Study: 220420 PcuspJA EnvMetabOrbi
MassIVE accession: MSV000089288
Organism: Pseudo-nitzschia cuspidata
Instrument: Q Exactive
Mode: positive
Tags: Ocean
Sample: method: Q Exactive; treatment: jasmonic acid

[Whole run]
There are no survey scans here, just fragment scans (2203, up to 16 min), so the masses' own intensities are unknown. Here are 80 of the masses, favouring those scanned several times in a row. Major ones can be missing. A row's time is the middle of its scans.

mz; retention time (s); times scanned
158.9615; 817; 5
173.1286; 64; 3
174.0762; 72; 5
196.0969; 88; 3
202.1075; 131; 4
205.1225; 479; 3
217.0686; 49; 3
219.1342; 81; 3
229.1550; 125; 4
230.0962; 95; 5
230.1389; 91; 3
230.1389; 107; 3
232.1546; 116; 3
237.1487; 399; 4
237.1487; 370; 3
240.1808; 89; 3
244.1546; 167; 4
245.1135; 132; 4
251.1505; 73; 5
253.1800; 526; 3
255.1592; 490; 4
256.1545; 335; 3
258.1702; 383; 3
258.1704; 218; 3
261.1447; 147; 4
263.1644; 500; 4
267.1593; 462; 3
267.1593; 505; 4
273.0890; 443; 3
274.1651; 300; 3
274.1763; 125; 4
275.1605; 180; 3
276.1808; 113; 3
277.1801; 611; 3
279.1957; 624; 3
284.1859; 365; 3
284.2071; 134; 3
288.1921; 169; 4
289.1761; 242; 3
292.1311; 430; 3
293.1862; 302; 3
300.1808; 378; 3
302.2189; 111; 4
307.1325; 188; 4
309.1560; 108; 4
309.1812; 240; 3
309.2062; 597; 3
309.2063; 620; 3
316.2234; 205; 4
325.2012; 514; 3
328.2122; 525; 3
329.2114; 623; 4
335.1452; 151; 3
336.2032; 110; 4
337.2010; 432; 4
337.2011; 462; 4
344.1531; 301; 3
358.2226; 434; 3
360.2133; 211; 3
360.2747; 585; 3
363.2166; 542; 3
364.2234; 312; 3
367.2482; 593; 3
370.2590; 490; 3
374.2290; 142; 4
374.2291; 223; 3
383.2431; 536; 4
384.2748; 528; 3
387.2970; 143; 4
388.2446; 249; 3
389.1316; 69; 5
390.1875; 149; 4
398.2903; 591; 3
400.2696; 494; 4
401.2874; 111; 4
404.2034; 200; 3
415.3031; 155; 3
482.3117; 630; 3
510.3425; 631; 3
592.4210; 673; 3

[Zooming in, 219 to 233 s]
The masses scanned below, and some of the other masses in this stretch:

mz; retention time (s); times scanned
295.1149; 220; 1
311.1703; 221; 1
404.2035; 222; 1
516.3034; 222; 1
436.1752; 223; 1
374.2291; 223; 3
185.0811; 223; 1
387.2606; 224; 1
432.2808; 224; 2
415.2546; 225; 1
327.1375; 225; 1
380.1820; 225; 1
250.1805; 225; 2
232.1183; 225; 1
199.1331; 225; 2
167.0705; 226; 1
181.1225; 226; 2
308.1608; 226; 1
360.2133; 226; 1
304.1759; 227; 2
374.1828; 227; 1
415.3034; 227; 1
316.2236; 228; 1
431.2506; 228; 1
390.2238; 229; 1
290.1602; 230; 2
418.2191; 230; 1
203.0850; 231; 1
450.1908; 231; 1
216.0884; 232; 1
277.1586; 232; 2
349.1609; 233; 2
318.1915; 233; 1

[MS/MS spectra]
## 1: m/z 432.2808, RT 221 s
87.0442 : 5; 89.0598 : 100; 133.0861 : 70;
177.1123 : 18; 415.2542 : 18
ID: Likely Nonaethylene glycol, OCCOCCOCCOCCOCCOCCOCCOCCOCCO (C18H38O10, [M+NH4]+). Estimated probability 0.88. Likely class: Organooxygen compounds.
Peak formulas, by exact mass: 87.0442 = C4H7O2+; 89.0598 = C4H9O2+ (piece *CCOCCO); 177.1123 = C8H17O4+ (piece *CCOCCOCCOCCO); 415.2542 = C18H39O10+
Possible structures for C18H38O10 [M+NH4]+ (probability): 88% Nonaethylene glycol, OCCOCCOCCOCCOCCOCCOCCOCCOCCO; 12% none of these

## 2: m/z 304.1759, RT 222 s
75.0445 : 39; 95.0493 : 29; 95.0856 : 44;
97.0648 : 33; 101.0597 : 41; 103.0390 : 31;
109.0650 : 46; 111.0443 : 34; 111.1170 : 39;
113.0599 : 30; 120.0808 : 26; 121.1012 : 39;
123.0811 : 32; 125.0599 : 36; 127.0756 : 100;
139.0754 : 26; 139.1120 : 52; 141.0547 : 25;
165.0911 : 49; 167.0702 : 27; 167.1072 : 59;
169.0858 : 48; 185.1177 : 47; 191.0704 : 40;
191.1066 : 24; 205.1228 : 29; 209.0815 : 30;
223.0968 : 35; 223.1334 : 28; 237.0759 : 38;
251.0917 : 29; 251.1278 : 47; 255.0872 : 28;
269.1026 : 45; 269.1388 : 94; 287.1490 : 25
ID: Composition C14H26NO6+; not identified further. Estimated probability 1.00.
Peak formulas, by exact mass: 75.0445 = C3H7O2+; 95.0493 = C6H7O+; 95.0856 = C7H11+; 97.0648 = C6H9O+; 101.0597 = C5H9O2+; 103.0390 = C4H7O3+; 109.0650 = C7H9O+; 111.0443 = C6H7O2+; 111.1170 = C8H15+; 113.0599 = C6H9O2+; 125.0599 = C7H9O2+; 127.0756 = C7H11O2+; 139.0754 = C8H11O2+; 139.1120 = C9H15O+; 141.0547 = C7H9O3+; 165.0911 = C10H13O2+; 167.0702 = C9H11O3+; 167.1072 = C10H15O2+; 169.0858 = C9H13O3+; 185.1177 = C10H17O3+; 191.0704 = C11H11O3+; 191.1066 = C12H15O2+; 205.1228 = C13H17O2+; 209.0815 = C11H13O4+; 223.0968 = C12H15O4+; 223.1334 = C13H19O3+; 251.1278 = C14H19O4+; 269.1388 = C14H21O5+; 287.1490 = C14H23O6+

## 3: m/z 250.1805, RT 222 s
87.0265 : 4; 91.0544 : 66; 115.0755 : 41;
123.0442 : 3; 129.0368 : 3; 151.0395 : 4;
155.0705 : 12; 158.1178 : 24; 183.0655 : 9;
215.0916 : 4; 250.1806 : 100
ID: Likely formula C15H24NO2 ([M]+, ion C15H24NO2+). Estimated probability 0.72.
Peak formulas, by exact mass: 91.0544 = C7H7+; 115.0755 = C6H11O2+; 123.0442 = C7H7O2+; 158.1178 = C8H16NO2+; 250.1806 = precursor
Possible structures for C15H24NO2 [M]+ (probability): 8% COC(=O)CCCC[N+](C)(C)Cc1ccccc1 (in silico); 3% C[N+](C)(CCCCCC(=O)O)Cc1ccccc1 (in silico); 3% benzyl-dimethyl-(3-propanoyloxypropyl)azanium, CCC(=O)OCCC[N+](C)(C)Cc1ccccc1; 86% none of these

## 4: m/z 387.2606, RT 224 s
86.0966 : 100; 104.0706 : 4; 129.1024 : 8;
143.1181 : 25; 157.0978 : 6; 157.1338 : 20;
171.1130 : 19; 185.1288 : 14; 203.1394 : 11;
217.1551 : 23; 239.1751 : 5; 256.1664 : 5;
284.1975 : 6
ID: Likely formula C18H34N4O5 ([M+H]+, ion C18H35N4O5+). Estimated probability 0.97.
Peak formulas, by exact mass: 86.0966 = C5H12N+; 104.0706 = C4H10NO2+; 129.1024 = C6H13N2O+; 143.1181 = C7H15N2O+; 157.0978 = C7H13N2O2+; 157.1338 = C8H17N2O+; 171.1130 = C8H15N2O2+; 185.1288 = C9H17N2O2+; 203.1394 = C9H19N2O3+; 217.1551 = C10H21N2O3+; 239.1751 = C13H23N2O2+; 256.1664 = C12H22N3O3+; 284.1975 = C14H26N3O3+

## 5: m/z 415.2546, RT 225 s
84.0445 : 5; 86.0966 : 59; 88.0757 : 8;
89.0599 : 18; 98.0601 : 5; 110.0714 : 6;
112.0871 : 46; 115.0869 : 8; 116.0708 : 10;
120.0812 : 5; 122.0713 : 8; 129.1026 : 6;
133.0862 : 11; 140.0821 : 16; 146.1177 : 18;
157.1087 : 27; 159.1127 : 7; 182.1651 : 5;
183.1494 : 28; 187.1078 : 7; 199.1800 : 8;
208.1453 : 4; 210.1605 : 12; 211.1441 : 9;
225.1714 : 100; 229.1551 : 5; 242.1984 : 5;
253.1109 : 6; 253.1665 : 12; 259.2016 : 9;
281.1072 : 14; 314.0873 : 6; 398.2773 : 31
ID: Elutes with scan 1, and the two masses fit one molecule, C18H38O10, as [M+NH4]+ there and [M+H]+ here. From this scan alone: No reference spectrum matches. Formula: undetermined. By mass alone: 159.1127 C7H15N2O2+, 157.1087 C6H13N4O+, 146.1177 C7H16NO2+, 140.0821 C6H10N3O+, 129.1026 C6H13N2O+, 122.0713 C6H8N3+, 116.0708 C5H10NO2+, 115.0869 C5H11N2O+, 112.0871 C5H10N3+, 110.0714 C5H8N3+, 89.0599 C4H9O2+, 88.0757 C4H10NO+, 86.0966 C5H12N+.

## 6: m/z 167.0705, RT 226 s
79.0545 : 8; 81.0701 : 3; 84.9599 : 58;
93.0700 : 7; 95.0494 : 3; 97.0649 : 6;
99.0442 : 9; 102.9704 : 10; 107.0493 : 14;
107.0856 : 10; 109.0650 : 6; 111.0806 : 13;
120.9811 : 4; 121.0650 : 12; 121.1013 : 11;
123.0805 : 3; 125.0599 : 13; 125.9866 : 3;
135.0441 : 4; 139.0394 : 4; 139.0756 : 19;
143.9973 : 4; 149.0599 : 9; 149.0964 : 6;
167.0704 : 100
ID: Composition C9H11O3+; not identified further. Estimated probability 1.00.
Peak formulas, by exact mass: 79.0545 = C6H7+; 81.0701 = C6H9+; 93.0700 = C7H9+; 95.0494 = C6H7O+; 97.0649 = C6H9O+; 99.0442 = C5H7O2+; 107.0493 = C7H7O+; 109.0650 = C7H9O+; 111.0806 = C7H11O+; 121.0650 = C8H9O+; 125.0599 = C7H9O2+; 135.0441 = C8H7O2+; 139.0394 = C7H7O3+; 139.0756 = C8H11O2+; 149.0599 = C9H9O2+; 167.0704 = precursor

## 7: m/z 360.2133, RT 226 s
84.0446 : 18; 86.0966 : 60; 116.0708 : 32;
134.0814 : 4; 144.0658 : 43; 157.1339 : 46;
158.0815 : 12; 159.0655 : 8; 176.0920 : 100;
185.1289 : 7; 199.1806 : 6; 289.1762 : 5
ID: Likely formula C16H29N3O6 ([M+H]+, ion C16H30N3O6+). Estimated probability 0.97.
Peak formulas, by exact mass: 84.0446 = C4H6NO+; 86.0966 = C5H12N+; 116.0708 = C5H10NO2+; 134.0814 = C5H12NO3+; 144.0658 = C6H10NO3+; 157.1339 = C8H17N2O+; 158.0815 = C7H12NO3+; 159.0655 = C7H11O4+; 176.0920 = C7H14NO4+; 185.1289 = C9H17N2O2+; 199.1806 = C11H23N2O+; 289.1762 = C13H25N2O5+

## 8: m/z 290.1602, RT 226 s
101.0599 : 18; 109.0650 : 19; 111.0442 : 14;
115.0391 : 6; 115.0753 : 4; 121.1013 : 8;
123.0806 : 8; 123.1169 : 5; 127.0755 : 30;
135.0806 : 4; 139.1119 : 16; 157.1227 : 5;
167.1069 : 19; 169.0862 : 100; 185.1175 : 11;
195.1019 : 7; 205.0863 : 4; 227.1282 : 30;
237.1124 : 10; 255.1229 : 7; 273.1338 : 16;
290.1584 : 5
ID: Composition C13H24NO6+; not identified further. Estimated probability 0.99.
Peak formulas, by exact mass: 101.0599 = C5H9O2+; 109.0650 = C7H9O+; 111.0442 = C6H7O2+; 115.0391 = C5H7O3+; 115.0753 = C6H11O2+; 123.1169 = C9H15+; 127.0755 = C7H11O2+; 135.0806 = C9H11O+; 139.1119 = C9H15O+; 157.1227 = C9H17O2+; 167.1069 = C10H15O2+; 169.0862 = C9H13O3+; 185.1175 = C10H17O3+; 195.1019 = C11H15O3+; 205.0863 = C12H13O3+; 227.1282 = C12H19O4+; 237.1124 = C13H17O4+; 255.1229 = C13H19O5+; 273.1338 = C13H21O6+; 290.1584 = precursor

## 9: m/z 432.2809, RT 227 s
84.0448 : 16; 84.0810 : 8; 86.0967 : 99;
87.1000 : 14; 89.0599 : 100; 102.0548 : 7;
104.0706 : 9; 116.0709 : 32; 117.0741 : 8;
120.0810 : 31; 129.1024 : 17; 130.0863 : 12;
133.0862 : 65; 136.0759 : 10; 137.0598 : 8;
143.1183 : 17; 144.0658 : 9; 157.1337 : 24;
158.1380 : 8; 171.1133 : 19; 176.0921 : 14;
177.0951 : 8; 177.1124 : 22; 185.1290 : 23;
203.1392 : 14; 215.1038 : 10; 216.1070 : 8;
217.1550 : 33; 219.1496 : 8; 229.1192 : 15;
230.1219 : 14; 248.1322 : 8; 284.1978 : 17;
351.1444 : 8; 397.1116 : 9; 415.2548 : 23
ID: Composition C18H42NO10+; not identified further. This scan alone may not settle the call. Estimated probability 0.98.
Peak formulas, by exact mass: 89.0599 = C4H9O2+; 137.0598 = C8H9O2+; 176.0921 = C7H14NO4+; 177.1124 = C8H17O4+; 415.2548 = C18H39O10+

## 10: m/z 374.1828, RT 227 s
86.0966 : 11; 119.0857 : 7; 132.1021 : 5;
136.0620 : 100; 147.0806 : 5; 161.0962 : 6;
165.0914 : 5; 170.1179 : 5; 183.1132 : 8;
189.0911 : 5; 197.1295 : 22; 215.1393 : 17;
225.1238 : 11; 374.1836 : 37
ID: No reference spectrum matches. Formula candidates: C18H24N5O4+, score 0.37. By mass alone: 170.1179 C9H16NO2+, 136.0620 C5H6N5+, 119.0857 C9H11+, 86.0966 C5H12N+.

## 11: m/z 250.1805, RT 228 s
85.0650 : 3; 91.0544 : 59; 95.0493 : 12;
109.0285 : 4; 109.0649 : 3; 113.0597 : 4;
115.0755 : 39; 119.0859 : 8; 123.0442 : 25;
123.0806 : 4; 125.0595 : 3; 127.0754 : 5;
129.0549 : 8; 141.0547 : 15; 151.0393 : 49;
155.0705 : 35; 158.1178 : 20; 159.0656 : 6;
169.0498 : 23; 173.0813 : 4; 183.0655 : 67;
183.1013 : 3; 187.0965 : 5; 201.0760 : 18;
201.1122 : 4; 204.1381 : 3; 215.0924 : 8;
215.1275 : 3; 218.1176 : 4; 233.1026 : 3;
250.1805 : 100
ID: Composition C15H24NO2+; not identified further. This scan alone may not settle the call.

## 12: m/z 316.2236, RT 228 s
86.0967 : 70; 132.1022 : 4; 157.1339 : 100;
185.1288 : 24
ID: Likely formula C15H29N3O4 ([M+H]+, ion C15H30N3O4+). Estimated probability 1.00.
Peak formulas, by exact mass: 86.0967 = C5H12N+; 132.1022 = C6H14NO2+; 157.1339 = C8H17N2O+; 185.1288 = C9H17N2O2+
Possible structures for C15H29N3O4 [M+H]+ (probability): 8% Ala-Ile-Ile, CCC(C)C(NC(=O)C(NC(=O)C(C)N)C(C)CC)C(=O)O; 6% Ala-Ile-Leu, CCC(C)C(NC(=O)C(C)N)C(=O)NC(CC(C)C)C(=O)O; 5% Ala-Leu-Ile, CCC(C)C(NC(=O)C(CC(C)C)NC(=O)C(C)N)C(=O)O; 3% Ala-Leu-Leu, CC(C)CC(NC(=O)C(CC(C)C)NC(=O)C(C)N)C(=O)O; 78% none of these

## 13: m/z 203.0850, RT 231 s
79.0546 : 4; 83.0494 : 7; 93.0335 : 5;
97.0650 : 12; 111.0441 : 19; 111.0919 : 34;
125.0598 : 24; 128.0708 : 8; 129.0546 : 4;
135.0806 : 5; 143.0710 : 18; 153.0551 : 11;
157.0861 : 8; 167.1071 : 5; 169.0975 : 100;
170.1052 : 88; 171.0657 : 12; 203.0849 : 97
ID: Ion formula probably C8H15N2O2S+. Estimated probability 0.72.
Peak formulas, by exact mass: 79.0546 = C6H7+; 83.0494 = C5H7O+; 93.0335 = C6H5O+; 97.0650 = C6H9O+; 111.0441 = C6H7O2+; 111.0919 = C6H11N2+; 125.0598 = C7H9O2+; 128.0708 = C6H10NO2+; 169.0975 = C8H13N2O2+; 203.0849 = precursor

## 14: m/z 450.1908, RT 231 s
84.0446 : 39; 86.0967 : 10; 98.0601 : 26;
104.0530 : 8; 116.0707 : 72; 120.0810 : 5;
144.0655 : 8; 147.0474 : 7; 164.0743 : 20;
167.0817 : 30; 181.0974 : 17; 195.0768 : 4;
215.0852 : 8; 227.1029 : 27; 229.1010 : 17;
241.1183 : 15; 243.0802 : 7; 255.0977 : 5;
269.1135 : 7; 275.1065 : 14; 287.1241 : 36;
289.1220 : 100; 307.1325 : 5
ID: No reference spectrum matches. Formula candidates: C18H32N3O8S+, score 0.87. Top candidate: [M+H]+ of C18H31N3O8S. If C18H32N3O8S+: assigned ions: 307.1325 C12H23N2O5S+, 289.1220 C12H21N2O4S+, 287.1241 C12H19N2O6+, 275.1065 C11H19N2O4S+, 269.1135 C12H17N2O5+, 255.0977 C11H15N2O5+, 241.1183 C11H17N2O4+, 227.1029 C10H15N2O4+, 195.0768 C9H11N2O3+, 181.0974 C9H13N2O2+, 167.0817 C8H11N2O2+, 164.0743 C6H14NO2S+, 147.0474 C6H11O2S+, 144.0655 C6H10NO3+, 120.0810 C8H10N+, 116.0707 C5H10NO2+, 104.0530 C4H10NS+, 98.0601 C5H8NO+, 86.0967 C5H12N+, 84.0446 C4H6NO+.

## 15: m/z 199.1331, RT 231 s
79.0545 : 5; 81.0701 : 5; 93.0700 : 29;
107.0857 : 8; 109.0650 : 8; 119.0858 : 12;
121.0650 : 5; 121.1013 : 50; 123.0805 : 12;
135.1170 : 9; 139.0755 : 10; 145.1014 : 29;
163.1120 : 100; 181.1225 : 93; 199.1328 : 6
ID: Likely formula C11H18O3 ([M+H]+, ion C11H19O3+). Estimated probability 0.87.
Peak formulas, by exact mass: 79.0545 = C6H7+; 81.0701 = C6H9+; 93.0700 = C7H9+; 107.0857 = C8H11+; 109.0650 = C7H9O+; 119.0858 = C9H11+; 121.0650 = C8H9O+; 135.1170 = C10H15+; 139.0755 = C8H11O2+; 145.1014 = C11H13+; 163.1120 = C11H15O+; 181.1225 = C11H17O2+; 199.1328 = precursor

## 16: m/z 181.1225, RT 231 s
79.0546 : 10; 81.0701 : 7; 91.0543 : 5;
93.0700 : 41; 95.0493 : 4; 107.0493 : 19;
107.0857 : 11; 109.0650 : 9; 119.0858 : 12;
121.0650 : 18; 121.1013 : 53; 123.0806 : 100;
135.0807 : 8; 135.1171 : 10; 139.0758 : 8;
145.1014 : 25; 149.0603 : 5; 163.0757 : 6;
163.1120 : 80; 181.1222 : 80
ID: Comes out with scan 15, and the two masses fit one molecule, C11H18O3, as [M+H]+ there and [M+H-H2O]+ here. So this ion is probably C11H17O2+.
Peak formulas, by exact mass: 79.0546 = C6H7+; 81.0701 = C6H9+; 91.0543 = C7H7+; 93.0700 = C7H9+; 95.0493 = C6H7O+; 107.0493 = C7H7O+; 107.0857 = C8H11+; 109.0650 = C7H9O+; 119.0858 = C9H11+; 121.0650 = C8H9O+; 135.0807 = C9H11O+; 135.1171 = C10H15+; 139.0758 = C8H11O2+; 145.1014 = C11H13+; 163.1120 = C11H15O+; 181.1222 = precursor

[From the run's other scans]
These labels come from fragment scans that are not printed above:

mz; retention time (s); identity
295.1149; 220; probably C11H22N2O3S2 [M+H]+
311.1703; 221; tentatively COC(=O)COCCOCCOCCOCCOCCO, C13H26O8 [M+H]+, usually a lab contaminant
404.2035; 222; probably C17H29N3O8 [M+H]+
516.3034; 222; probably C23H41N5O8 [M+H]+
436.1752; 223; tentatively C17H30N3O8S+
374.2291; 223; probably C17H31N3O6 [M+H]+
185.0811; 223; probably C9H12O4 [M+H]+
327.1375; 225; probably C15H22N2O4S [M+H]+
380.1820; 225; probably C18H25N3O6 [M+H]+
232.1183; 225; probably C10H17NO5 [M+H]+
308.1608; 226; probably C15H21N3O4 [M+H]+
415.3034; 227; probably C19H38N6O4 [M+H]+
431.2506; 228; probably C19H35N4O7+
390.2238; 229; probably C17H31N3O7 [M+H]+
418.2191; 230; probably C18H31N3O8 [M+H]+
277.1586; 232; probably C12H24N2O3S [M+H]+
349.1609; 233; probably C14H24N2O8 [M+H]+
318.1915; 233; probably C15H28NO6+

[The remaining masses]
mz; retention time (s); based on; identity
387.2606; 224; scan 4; probably C18H34N4O5 [M+H]+
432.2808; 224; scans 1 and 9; likely Nonaethylene glycol, C18H38O10 [M+NH4]+, usually a lab contaminant
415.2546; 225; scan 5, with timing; probably [M+H]+ of the molecule that gives 432.2808 (likely Nonaethylene glycol), usually a lab contaminant
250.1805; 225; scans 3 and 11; probably C15H24NO2 [M]+
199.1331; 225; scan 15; probably C11H18O3 [M+H]+
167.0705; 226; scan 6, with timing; probably [M+H-H2O]+ of the molecule that gives 185.0811 (C9H12O4)
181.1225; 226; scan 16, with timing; probably [M+H-H2O]+ of the molecule that gives 199.1331 (C11H18O3)
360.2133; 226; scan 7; probably C16H29N3O6 [M+H]+
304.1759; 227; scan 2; C14H26NO6+
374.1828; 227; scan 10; unlabelled
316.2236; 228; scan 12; probably C15H29N3O4 [M+H]+
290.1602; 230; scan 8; C13H24NO6+
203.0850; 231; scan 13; tentatively C8H15N2O2S+
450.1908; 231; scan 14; unlabelled
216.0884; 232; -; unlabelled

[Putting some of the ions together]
- At 223 s, 2 masses probably come from one molecule, C9H12O4: 185.0811 [M+H]+ and 167.0705 [M+H-H2O]+.
- At 224 s, 2 masses probably come from one molecule, likely Nonaethylene glycol (C18H38O10), usually a lab contaminant: 432.2808 [M+NH4]+ and 415.2546 [M+H]+.
- At 225 s, 2 masses probably come from one molecule, C11H18O3: 199.1331 [M+H]+ and 181.1225 [M+H-H2O]+.